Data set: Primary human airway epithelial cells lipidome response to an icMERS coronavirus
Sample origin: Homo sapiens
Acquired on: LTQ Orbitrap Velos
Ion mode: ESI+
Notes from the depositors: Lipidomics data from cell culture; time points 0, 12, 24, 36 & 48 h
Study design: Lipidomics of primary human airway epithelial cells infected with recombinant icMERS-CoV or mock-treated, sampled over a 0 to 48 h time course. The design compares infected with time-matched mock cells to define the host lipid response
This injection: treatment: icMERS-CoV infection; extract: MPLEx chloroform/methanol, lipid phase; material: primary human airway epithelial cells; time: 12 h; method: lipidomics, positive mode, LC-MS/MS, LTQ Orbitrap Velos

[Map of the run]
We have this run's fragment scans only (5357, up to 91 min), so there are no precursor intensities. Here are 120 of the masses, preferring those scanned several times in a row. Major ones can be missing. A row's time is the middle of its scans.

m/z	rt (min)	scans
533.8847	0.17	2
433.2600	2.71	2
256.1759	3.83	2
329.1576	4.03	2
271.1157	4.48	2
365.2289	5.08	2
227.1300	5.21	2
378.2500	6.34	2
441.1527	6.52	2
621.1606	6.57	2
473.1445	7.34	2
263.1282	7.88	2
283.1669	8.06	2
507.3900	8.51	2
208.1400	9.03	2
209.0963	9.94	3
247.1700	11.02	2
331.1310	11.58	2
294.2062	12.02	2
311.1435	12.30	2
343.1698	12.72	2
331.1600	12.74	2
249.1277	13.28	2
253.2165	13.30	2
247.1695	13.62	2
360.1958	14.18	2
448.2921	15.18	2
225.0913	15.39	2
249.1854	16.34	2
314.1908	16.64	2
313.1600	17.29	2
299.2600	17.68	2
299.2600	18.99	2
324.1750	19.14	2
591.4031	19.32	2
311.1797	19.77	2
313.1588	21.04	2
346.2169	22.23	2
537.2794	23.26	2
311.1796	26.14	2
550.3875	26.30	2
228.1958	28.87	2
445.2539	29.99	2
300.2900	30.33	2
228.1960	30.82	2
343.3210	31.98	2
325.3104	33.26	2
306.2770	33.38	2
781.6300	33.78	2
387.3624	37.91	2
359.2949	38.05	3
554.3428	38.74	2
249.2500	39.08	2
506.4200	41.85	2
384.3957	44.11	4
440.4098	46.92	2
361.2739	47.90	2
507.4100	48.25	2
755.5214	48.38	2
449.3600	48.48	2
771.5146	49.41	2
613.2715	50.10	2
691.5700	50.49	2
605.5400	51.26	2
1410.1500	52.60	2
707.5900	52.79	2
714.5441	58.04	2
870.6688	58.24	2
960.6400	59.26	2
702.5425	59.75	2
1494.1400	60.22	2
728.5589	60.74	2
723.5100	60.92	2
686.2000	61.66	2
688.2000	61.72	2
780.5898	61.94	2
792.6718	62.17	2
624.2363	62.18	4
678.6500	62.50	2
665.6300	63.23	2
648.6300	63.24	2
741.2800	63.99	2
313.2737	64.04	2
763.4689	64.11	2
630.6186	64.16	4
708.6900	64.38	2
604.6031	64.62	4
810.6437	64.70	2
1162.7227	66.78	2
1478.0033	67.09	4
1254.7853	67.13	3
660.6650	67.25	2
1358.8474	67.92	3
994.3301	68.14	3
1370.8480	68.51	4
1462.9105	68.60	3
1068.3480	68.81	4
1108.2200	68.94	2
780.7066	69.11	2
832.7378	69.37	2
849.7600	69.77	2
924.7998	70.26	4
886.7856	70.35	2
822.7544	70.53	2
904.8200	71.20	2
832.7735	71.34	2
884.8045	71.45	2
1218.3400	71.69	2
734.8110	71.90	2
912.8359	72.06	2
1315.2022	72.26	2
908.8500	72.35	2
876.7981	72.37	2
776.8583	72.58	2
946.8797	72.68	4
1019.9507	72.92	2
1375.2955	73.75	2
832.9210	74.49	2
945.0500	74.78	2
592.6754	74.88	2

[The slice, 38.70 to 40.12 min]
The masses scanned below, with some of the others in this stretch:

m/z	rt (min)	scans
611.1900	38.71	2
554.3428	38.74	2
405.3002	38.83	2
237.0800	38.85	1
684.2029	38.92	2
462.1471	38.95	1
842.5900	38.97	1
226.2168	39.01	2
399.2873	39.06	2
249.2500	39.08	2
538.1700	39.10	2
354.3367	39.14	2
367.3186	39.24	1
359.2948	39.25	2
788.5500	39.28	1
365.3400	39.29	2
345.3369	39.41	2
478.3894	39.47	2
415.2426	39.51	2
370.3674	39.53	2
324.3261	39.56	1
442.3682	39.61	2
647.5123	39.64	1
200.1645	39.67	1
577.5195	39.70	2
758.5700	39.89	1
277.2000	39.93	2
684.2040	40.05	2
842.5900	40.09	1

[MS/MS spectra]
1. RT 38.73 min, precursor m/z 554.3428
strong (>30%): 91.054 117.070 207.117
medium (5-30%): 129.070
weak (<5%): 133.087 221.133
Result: Low-mass fragments fit 129.070 C10H9+, 117.070 C9H9+, 91.054 C7H7+. Ranked ion formulas (unconfirmed): C26H53NO9P+ 0.16. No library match.

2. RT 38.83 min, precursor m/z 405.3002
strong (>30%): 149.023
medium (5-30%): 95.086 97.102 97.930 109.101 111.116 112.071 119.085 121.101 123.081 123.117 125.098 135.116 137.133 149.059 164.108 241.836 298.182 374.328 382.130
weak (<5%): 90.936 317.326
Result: Ion formula probably C25H41O4+. Estimated probability 0.79.
Assigned peaks: 149.059: C9H9O2+; 149.023: C8H5O3+; 137.133: C10H17+; 135.116: C10H15+; 123.117: C9H15+; 123.081: C8H11O+; 121.101: C9H13+; 109.101: C8H13+; 97.102: C7H13+; 95.086: C7H11+

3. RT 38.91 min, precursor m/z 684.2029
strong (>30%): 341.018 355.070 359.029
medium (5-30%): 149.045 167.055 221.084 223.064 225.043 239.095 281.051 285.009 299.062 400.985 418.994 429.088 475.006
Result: Likely siloxane background ion. Estimated probability 0.95.

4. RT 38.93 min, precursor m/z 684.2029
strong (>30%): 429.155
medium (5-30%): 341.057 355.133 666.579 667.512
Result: Likely siloxane background ion. A better scan would help confirm this. Estimated probability 0.93.

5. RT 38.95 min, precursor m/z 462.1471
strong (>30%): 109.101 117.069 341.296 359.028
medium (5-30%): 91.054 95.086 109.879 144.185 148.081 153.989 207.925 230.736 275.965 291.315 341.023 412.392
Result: Low-mass fragments fit 117.069 C9H9+, 109.101 C8H13+, 95.086 C7H11+, 91.054 C7H7+. No formula scored well. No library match.

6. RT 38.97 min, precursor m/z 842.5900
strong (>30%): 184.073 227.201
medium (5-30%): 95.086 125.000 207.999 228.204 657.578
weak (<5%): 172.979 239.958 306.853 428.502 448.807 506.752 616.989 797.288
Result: A weak lead: PS 40:3, C46H84NO10P, [M+H]+. Estimated probability 0.51.
Assigned peaks: 227.201: C14H27O2+; 184.073: C5H15NO4P+; 125.000: C2H6O4P+; 95.086: C7H11+

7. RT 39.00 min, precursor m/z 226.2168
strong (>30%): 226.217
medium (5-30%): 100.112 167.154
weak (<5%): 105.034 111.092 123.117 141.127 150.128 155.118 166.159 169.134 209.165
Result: Ion formula probably C14H28NO+. This spectrum alone may not be enough to confirm it.

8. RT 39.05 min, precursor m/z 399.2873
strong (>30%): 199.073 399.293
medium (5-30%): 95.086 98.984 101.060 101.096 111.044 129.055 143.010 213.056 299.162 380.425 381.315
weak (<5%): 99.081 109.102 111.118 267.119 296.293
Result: Low-mass fragments fit 111.044 C6H7O2+, 101.096 C6H13O+, 95.086 C7H11+. Ranked ion formulas (unconfirmed): C24H40NaO3+ 0.33. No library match.

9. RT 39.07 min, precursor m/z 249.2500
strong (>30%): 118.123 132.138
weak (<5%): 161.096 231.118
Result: No formula scored well. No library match.

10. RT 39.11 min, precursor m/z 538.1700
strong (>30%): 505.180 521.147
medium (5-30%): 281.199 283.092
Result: Ranked ion formulas (unconfirmed): C25H28F3N3O5P+ 0.17. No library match.

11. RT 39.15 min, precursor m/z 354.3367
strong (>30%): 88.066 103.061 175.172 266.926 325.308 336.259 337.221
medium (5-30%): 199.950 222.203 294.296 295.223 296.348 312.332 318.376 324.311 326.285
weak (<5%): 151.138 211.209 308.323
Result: Ion formula probably C22H44NO2+. A better scan would help confirm this. Much of the strong signal is not assigned to this ion.

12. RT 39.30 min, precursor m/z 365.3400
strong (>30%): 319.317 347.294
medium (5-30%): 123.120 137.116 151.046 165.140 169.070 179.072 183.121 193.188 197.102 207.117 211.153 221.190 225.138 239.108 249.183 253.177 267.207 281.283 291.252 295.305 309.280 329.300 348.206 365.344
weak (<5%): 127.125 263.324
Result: Ion formula C24H45O2+; adduct and structure open. A better scan would help confirm this. Much of the strong signal is not assigned to this ion.

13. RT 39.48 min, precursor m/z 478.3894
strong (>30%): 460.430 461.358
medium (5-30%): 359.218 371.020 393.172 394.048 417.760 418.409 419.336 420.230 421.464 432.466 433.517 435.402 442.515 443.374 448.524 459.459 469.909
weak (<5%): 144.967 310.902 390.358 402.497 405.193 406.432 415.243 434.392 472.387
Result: Ion formula probably C29H52NO4+.

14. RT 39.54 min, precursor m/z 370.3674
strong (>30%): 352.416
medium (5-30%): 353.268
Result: Ion formula probably C23H48NO2+. Much of the strong signal is not assigned to this ion.

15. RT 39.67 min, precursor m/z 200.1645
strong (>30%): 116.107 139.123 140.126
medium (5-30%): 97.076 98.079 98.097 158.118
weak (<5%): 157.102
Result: Ion formula probably C11H22NO2+. This spectrum alone may not be enough to confirm it.

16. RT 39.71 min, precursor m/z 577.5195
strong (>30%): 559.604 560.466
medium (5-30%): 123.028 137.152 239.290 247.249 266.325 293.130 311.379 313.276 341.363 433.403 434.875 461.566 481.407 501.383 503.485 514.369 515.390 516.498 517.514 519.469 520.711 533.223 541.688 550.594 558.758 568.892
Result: Ion formula C37H69O4+; adduct and structure open. A better scan would help confirm this.

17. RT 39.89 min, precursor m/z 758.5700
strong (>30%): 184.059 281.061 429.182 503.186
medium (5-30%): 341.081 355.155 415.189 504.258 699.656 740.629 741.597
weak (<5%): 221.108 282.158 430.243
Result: Ion formula probably C42H81NO8P+.

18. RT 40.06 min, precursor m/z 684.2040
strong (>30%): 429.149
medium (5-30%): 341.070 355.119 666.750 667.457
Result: Likely siloxane background ion. A better scan would help confirm this. Estimated probability 0.93.

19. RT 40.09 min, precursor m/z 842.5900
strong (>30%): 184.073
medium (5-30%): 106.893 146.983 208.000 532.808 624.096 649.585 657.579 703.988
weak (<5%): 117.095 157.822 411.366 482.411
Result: C46H85NO10P+; most likely C46H84NO10P as [M+H]+. No structure assigned. Estimated probability 0.96. Likely class: Glycerophospholipids.
Assigned peaks: 657.579: C43H77O4+; 208.000: C5H7NO6P+; 184.073: C5H15NO4P+

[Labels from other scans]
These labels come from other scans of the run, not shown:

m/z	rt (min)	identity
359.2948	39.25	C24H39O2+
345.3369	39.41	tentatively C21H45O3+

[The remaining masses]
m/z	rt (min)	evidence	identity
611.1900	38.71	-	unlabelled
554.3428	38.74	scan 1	unlabelled
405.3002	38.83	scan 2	tentatively C25H41O4+
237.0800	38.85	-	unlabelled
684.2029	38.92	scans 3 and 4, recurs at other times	probably a siloxane background ion (perhaps background, or a peak's tail)
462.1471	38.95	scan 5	unlabelled
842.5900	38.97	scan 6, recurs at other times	tentatively PS 40:3, C46H84NO10P [M+H]+ (perhaps background, or a peak's tail)
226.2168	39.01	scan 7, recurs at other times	tentatively C14H28NO+ (perhaps background, or a peak's tail)
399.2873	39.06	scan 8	unlabelled
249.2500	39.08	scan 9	unlabelled
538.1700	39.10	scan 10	unlabelled
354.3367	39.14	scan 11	tentatively C22H44NO2+ (the spectrum may be mixed)
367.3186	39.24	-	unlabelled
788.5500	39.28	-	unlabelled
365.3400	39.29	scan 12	probably C24H45O2+ (the spectrum may be mixed)
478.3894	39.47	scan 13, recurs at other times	tentatively C29H52NO4+ (perhaps background, or a peak's tail)
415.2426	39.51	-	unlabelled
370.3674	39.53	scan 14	tentatively C23H48NO2+ (the spectrum may be mixed)
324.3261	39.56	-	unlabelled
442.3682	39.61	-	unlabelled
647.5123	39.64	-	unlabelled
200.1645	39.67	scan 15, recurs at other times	tentatively C11H22NO2+ (perhaps background, or a peak's tail)
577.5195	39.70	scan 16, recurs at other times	probably C37H69O4+ (perhaps background, or a peak's tail)
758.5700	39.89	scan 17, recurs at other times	tentatively C42H81NO8P+ (perhaps background, or a peak's tail)
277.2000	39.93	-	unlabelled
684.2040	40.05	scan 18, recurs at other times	probably a siloxane background ion (perhaps background, or a peak's tail)
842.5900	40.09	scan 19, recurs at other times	probably C46H84NO10P [M+H]+ (perhaps background, or a peak's tail)